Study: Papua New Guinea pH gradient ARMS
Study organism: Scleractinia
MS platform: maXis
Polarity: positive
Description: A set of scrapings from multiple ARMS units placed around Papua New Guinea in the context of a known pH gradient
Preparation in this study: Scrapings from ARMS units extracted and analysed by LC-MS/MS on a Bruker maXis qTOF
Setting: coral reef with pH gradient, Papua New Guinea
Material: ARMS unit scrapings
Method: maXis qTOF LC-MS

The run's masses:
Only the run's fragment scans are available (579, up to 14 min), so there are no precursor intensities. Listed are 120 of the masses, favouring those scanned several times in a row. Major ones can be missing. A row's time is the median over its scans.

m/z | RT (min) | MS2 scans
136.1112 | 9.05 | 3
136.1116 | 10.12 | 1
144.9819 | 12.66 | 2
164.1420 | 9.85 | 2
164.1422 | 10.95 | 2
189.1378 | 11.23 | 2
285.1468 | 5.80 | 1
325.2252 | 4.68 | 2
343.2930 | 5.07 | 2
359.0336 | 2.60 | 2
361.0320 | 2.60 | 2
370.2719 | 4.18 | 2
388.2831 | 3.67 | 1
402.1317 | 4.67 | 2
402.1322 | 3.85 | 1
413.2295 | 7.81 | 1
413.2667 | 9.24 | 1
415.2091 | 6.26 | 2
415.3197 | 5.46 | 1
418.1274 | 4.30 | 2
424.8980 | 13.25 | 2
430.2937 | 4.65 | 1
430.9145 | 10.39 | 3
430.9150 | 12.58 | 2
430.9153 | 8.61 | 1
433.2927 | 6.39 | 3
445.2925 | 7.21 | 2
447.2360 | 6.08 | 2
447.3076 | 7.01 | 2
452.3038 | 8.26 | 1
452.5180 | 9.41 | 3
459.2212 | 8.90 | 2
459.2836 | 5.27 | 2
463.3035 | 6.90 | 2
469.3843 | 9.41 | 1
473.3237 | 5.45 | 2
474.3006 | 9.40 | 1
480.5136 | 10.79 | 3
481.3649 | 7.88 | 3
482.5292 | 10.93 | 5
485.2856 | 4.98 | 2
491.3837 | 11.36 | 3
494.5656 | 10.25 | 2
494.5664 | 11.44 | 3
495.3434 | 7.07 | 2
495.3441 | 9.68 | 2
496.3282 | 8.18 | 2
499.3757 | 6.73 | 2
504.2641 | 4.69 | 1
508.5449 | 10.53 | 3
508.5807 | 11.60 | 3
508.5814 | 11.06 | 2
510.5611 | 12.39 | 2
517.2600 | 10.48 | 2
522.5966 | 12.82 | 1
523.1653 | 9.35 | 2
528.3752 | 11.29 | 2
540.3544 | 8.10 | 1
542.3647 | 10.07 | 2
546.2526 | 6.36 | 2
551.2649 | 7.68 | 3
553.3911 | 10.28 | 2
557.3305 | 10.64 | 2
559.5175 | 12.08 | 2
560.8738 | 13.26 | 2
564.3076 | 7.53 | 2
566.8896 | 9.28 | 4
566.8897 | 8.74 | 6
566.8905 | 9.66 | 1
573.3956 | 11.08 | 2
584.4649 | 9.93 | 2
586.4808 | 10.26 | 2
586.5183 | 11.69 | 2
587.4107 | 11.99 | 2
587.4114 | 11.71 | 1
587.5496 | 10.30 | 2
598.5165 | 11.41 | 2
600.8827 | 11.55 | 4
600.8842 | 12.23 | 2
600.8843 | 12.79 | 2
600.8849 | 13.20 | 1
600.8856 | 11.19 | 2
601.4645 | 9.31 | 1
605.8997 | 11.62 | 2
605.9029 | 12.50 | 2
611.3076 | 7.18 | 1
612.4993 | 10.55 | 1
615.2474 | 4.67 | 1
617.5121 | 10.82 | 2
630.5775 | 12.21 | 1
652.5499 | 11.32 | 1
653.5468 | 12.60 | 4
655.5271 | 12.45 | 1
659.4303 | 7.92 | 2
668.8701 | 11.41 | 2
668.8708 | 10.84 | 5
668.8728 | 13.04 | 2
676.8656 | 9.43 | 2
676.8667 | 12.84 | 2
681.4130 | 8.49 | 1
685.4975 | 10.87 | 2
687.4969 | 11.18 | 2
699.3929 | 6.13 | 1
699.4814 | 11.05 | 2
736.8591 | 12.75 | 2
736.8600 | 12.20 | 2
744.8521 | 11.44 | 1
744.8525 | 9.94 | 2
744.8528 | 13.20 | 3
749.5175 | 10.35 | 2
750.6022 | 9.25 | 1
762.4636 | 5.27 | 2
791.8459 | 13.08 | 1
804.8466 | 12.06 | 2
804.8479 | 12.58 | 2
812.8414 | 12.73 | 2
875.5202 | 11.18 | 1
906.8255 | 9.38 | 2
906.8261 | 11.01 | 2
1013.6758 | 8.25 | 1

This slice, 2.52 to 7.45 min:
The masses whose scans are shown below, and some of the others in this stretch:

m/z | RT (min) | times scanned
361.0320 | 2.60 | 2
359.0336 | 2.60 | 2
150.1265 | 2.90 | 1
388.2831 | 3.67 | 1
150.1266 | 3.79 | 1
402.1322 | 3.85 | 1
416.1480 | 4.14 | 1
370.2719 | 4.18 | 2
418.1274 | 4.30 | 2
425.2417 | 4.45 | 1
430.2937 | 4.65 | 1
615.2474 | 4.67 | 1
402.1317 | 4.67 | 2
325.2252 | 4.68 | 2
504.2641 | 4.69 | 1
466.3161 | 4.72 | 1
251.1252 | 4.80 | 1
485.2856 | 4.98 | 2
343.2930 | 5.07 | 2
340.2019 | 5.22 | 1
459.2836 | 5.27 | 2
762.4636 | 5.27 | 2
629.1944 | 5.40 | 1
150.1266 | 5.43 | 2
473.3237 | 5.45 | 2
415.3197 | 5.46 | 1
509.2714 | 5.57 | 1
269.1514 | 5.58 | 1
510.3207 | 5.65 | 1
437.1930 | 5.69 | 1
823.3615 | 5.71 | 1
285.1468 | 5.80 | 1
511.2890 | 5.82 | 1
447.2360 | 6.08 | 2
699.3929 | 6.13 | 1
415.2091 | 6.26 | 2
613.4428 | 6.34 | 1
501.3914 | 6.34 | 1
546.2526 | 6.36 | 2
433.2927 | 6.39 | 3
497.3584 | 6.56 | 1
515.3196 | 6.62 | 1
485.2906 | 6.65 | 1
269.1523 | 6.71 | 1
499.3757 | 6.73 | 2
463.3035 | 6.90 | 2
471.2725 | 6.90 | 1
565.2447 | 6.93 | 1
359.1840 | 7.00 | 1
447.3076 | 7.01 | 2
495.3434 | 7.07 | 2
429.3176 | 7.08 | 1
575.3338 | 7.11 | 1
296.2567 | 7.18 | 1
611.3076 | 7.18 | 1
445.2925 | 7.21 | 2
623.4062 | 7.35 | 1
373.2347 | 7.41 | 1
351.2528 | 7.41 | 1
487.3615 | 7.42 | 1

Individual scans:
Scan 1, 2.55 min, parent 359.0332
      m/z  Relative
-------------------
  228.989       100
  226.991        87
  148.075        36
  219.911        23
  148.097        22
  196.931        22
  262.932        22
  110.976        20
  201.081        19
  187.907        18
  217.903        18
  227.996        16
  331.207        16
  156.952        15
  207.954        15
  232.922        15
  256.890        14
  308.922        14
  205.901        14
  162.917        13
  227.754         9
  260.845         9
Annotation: Ion formula probably C12H16BrN4O4+. This scan alone may not settle the call. Some main peaks are unassigned, so the spectrum may be mixed.

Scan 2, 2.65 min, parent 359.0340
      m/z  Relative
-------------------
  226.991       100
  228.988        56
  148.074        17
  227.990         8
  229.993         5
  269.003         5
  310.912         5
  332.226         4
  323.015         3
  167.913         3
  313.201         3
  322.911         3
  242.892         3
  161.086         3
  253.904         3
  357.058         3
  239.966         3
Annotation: Ion formula probably C12H16BrN4O4+. This scan alone may not settle the call.
Ranked candidates for C12H15BrN4O4 [M+H]+: CNc1ncnc2c1c(Br)cn2C1OC(CO)C(O)C1O: 0.25; other: 0.75
Fragment ions: 269.003: C9H10BrN4O+

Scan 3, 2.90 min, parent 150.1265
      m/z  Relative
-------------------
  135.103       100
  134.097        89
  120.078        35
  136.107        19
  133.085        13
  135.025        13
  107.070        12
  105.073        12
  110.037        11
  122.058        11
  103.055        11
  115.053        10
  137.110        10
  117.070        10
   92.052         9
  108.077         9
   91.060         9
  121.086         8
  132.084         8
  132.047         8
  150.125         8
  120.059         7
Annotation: Ion formula probably C10H16N+. This scan alone may not settle the call.
Fragment ions: 134.097: C9H12N+

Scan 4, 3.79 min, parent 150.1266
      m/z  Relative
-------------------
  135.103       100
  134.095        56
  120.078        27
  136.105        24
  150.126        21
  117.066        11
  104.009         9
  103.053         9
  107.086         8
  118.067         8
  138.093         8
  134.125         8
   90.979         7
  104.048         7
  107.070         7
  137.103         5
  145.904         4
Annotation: Ion formula probably C10H16N+. This scan alone may not settle the call.
Fragment ions: 107.086: C8H11+; 134.095: C9H12N+; 150.126: precursor

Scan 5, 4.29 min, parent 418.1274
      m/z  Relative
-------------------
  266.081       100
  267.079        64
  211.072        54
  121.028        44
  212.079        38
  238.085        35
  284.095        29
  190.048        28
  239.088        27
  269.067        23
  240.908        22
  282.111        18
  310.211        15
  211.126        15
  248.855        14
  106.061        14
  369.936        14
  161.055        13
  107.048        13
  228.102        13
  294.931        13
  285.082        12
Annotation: [M+H]+ of C24H19NO6; best candidate, uncertain: O=C(Cc1ccc(O)cc1)N1C(=O)C(c2ccc(O)cc2)=C(c2ccc(O)cc2)C1O.
Ranked candidates for C24H19NO6 [M+H]+: O=C(Cc1ccc(O)cc1)N1C(=O)C(c2ccc(O)cc2)=C(c2ccc(O)cc2)C1O: 0.68; other: 0.32
Fragment ions: 107.048: C7H7O+; 121.028: C7H5O2+; 190.048: C10H8NO3+; 228.102: C14H14NO2+; 238.085: C15H12NO2+; 266.081: C16H12NO3+; 267.079: C20H11O+; 282.111: C17H16NO3+

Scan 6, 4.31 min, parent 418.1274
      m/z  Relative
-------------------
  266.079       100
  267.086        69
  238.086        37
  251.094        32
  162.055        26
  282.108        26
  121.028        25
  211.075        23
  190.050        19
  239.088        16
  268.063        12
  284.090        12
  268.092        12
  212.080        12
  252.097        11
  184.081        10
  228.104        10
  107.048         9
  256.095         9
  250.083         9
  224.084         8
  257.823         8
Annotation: C24H20NO6+; most likely C24H19NO6 as [M+H]+. No structure assigned.
Ranked candidates for C24H19NO6 [M+H]+: O=C(Cc1ccc(O)cc1)N1C(=O)C(c2ccc(O)cc2)=C(c2ccc(O)cc2)C1O: 0.45; other: 0.55
Fragment ions: 107.048: C7H7O+; 121.028: C7H5O2+; 162.055: C9H8NO2+; 190.050: C10H8NO3+; 211.075: C14H11O2+; 238.086: C15H12NO2+; 250.083: C16H12NO2+; 256.095: C15H14NO3+; 266.079: C16H12NO3+; 284.090: C16H14NO4+

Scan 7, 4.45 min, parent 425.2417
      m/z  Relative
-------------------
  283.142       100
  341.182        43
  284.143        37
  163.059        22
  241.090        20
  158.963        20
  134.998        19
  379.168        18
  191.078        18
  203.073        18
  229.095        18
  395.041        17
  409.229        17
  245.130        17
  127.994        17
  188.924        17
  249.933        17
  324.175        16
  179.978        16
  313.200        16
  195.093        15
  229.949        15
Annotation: The ion is C25H33N2O4+. This scan alone may not settle the call.

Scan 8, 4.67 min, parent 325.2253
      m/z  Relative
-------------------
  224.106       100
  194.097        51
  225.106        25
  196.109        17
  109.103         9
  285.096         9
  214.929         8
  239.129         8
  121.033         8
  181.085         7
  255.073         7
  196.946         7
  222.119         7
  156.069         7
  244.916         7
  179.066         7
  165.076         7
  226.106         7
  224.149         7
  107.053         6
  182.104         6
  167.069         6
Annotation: Ion formula probably C21H29N2O+. This scan alone may not settle the call.
Fragment ions: 194.097: C14H12N+; 196.109: C14H14N+; 224.106: C15H14NO+

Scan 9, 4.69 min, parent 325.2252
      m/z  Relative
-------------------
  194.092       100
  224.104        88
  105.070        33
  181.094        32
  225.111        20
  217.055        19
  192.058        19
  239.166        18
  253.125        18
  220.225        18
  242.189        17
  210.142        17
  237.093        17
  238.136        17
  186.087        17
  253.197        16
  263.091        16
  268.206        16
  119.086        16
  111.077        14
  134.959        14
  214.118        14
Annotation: Ion formula probably C21H29N2O+. This scan alone may not settle the call. Some main peaks are unassigned, so the spectrum may be mixed.

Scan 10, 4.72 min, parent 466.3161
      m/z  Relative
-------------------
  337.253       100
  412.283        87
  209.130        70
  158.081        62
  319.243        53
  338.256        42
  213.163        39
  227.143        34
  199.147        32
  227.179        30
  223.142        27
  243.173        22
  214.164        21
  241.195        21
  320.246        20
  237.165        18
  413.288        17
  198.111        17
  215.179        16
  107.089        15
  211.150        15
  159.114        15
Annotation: Likely glycocholic acid, CC(CCC(=O)NCC(=O)O)C1CCC2C3C(O)CC4CC(O)CCC4(C)C3CC(O)C12C (C26H43NO6, [M+H]+).
Ranked candidates for C26H43NO6 [M+H]+: glycocholic acid, CC(CCC(=O)NCC(=O)O)C1CCC2C3C(O)CC4CC(O)CCC4(C)C3CC(O)C12C: 0.86; other: 0.14
Fragment ions: 158.081: C7H12NO3+ (*C(C)CCC(=O)NCC(=O)O); 198.111: C10H16NO3+; 199.147: C15H19+; 209.130: C16H17+; 211.150: C16H19+; 213.163: C16H21+; 215.179: C16H23+; 227.143: C16H19O+; 227.179: C17H23+; 237.165: C18H21+; 241.195: C18H25+; 243.173: C17H23O+; 319.243: C24H31+; 337.253: C24H33O+; 412.283: C26H38NO3+

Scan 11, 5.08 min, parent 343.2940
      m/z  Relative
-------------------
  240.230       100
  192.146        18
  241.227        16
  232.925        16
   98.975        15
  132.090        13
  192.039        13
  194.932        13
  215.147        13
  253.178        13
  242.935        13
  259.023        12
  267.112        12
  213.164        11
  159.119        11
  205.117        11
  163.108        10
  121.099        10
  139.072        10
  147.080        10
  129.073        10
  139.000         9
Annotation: Ion formula probably C19H39N2O3+.
Fragment ions: 121.099: C9H13+; 147.080: C10H11O+; 163.108: C6H15N2O3+; 240.230: C15H30NO+; 241.227: C14H29N2O+

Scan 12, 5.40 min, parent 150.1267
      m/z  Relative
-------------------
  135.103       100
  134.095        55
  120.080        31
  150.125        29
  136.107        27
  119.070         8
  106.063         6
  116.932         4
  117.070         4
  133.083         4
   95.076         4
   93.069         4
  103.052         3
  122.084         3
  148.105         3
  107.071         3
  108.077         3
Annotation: Ion formula probably C10H16N+. This scan alone may not settle the call.
Fragment ions: 106.063: C7H8N+; 120.080: C8H10N+; 134.095: C9H12N+

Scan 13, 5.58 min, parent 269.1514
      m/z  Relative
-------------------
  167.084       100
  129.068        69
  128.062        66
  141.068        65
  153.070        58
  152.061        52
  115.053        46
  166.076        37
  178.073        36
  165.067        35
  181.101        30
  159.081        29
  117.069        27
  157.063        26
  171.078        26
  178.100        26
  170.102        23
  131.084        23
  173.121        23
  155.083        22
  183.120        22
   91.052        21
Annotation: Ion formula probably C18H21O2+. This scan alone may not settle the call.
Fragment ions: 115.053: C9H7+; 117.069: C9H9+; 131.084: C10H11+; 141.068: C11H9+; 153.070: C12H9+; 157.063: C11H9O+; 159.081: C11H11O+; 165.067: C13H9+; 167.084: C13H11+; 171.078: C12H11O+; 181.101: C14H13+

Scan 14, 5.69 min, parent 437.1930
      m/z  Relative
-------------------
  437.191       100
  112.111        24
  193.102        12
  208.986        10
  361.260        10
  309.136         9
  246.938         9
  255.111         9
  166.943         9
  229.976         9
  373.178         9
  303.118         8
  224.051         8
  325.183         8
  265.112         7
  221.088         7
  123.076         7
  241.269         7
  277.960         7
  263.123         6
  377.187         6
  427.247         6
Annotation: Ion formula probably C24H30NaO6+. Another ion of the same compound would help confirm this.

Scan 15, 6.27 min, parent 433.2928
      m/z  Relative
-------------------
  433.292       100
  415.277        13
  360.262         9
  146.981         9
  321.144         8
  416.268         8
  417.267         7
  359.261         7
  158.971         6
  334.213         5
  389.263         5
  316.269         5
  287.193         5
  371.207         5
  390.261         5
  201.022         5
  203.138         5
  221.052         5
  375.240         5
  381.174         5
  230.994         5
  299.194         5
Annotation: Ion formula probably C24H42NaO5+. May be an in-source fragment.

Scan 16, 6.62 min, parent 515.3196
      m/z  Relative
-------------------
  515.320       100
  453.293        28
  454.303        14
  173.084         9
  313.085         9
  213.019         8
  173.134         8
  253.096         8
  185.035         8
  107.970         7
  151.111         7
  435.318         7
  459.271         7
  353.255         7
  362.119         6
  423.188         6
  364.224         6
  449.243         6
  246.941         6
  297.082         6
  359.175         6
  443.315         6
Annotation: Ion formula probably C25H48NaO9+. Another ion of the same compound would help confirm this.

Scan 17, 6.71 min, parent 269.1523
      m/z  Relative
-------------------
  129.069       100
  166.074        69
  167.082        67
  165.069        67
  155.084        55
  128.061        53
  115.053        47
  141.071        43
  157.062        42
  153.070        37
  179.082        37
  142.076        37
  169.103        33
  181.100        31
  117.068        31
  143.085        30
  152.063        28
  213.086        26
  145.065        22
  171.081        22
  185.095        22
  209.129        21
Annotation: Ion formula probably C18H21O2+.
Fragment ions: 115.053: C9H7+; 117.068: C9H9+; 129.069: C10H9+; 141.071: C11H9+; 143.085: C11H11+; 145.065: C10H9O+; 153.070: C12H9+; 155.084: C12H11+; 165.069: C13H9+; 171.081: C12H11O+; 181.100: C14H13+; 185.095: C13H13O+

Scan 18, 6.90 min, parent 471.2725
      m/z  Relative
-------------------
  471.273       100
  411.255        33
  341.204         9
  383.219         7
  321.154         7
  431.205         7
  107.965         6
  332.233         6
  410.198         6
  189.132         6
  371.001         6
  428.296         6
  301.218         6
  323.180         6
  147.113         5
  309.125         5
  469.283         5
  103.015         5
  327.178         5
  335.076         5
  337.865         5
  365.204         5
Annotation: Ion formula probably C26H40NaO6+.
Fragment ions: 103.015: C5H4NaO+; 301.218: C20H29O2+; 341.204: C20H30NaO3+; 365.204: C22H30NaO3+; 411.255: C26H35O4+; 471.273: precursor

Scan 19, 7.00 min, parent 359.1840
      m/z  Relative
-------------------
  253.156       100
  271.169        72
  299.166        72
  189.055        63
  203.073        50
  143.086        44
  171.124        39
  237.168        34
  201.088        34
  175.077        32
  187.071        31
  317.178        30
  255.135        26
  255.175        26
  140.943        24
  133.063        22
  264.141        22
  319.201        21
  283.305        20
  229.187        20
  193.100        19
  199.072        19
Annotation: Ion formula probably C21H27O5+.

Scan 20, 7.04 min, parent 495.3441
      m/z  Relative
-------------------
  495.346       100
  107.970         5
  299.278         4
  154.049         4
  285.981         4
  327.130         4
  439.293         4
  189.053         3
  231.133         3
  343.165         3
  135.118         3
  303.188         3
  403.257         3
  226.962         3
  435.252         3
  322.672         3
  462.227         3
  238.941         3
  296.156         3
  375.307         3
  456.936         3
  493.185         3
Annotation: Ion formula probably C30H48NaO4+. Another ion of the same compound would help confirm this.

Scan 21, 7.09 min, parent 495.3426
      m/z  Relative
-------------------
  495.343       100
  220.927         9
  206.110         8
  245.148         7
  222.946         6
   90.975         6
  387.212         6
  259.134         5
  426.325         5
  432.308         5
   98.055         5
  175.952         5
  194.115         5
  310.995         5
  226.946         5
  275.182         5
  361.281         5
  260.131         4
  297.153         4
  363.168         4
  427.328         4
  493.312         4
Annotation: Ion formula probably C30H48NaO4+. Another ion of the same compound would help confirm this.

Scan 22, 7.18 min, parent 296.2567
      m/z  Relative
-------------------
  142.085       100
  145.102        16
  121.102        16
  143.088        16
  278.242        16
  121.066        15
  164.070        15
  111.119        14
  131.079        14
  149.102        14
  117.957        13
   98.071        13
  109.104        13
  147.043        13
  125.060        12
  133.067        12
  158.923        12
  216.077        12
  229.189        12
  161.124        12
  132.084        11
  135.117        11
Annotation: Ion formula probably C18H34NO2+. Some main peaks are unassigned, so the spectrum may be mixed.

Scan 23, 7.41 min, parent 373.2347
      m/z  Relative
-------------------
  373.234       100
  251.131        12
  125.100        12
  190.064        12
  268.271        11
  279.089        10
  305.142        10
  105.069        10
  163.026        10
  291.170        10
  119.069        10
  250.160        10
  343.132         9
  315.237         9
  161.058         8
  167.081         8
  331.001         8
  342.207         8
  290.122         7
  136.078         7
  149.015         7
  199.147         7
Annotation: Ion formula probably C21H34NaO4+. Another ion of the same compound would help confirm this.

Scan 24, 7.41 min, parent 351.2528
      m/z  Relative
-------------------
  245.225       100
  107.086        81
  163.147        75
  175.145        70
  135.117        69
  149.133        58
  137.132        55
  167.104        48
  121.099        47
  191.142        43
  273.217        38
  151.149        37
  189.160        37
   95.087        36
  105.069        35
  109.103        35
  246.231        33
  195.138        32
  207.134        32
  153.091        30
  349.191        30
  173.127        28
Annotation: Ion formula probably C21H35O4+.
Fragment ions: 95.087: C7H11+; 105.069: C8H9+; 107.086: C8H11+; 135.117: C10H15+; 137.132: C10H17+; 149.133: C11H17+; 151.149: C11H19+; 153.091: C9H13O2+; 163.147: C12H19+; 167.104: C10H15O2+; 191.142: C13H19O+; 195.138: C12H19O2+; 245.225: C18H29+

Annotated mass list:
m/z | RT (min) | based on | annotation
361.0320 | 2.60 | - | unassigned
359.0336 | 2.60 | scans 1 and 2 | tentatively C12H16BrN4O4+ (the spectrum may be mixed)
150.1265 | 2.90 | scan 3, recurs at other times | tentatively C10H16N+ (perhaps background, or a peak's tail)
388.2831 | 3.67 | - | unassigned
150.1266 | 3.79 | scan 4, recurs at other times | tentatively C10H16N+ (perhaps background, or a peak's tail)
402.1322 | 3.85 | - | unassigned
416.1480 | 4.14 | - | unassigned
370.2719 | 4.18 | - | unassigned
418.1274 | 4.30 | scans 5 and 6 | tentatively O=C(Cc1ccc(O)cc1)N1C(=O)C(c2ccc(O)cc2)=C(c2ccc(O)cc2)C1O, C24H19NO6 [M+H]+
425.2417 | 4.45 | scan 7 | probably C25H33N2O4+
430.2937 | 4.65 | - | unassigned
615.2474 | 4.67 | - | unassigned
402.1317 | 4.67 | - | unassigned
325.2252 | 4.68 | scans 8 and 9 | tentatively C21H29N2O+
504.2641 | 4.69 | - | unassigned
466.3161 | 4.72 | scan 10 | likely glycocholic acid, C26H43NO6 [M+H]+
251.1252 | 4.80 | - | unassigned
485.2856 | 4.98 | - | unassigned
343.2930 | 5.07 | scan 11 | tentatively C19H39N2O3+
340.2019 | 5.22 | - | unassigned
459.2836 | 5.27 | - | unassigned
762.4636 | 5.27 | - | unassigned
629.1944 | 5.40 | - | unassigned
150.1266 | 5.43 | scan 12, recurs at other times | tentatively C10H16N+ (perhaps background, or a peak's tail)
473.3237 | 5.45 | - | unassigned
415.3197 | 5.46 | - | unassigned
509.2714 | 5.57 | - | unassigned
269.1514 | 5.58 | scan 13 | tentatively C18H21O2+
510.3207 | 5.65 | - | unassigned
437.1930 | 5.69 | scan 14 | tentatively C24H30NaO6+
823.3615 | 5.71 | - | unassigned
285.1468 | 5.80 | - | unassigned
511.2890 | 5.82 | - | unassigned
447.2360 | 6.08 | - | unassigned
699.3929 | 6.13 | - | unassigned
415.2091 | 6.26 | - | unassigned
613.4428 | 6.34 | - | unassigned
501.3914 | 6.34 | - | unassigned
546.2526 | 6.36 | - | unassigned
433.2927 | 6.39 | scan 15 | tentatively C24H42NaO5+
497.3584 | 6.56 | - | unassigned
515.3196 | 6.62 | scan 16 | tentatively C25H48NaO9+
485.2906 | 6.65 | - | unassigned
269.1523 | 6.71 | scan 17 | tentatively C18H21O2+
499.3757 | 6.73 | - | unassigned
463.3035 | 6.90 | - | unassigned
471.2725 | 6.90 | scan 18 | tentatively C26H40NaO6+
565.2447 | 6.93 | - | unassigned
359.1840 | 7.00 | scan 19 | tentatively C21H27O5+
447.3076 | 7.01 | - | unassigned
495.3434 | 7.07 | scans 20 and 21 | tentatively C30H48NaO4+
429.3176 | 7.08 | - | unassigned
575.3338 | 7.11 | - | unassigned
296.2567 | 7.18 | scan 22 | tentatively C18H34NO2+ (the spectrum may be mixed)
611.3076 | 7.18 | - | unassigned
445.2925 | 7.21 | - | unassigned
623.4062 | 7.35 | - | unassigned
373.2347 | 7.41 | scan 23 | tentatively C21H34NaO4+
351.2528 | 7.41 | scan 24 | tentatively C21H35O4+
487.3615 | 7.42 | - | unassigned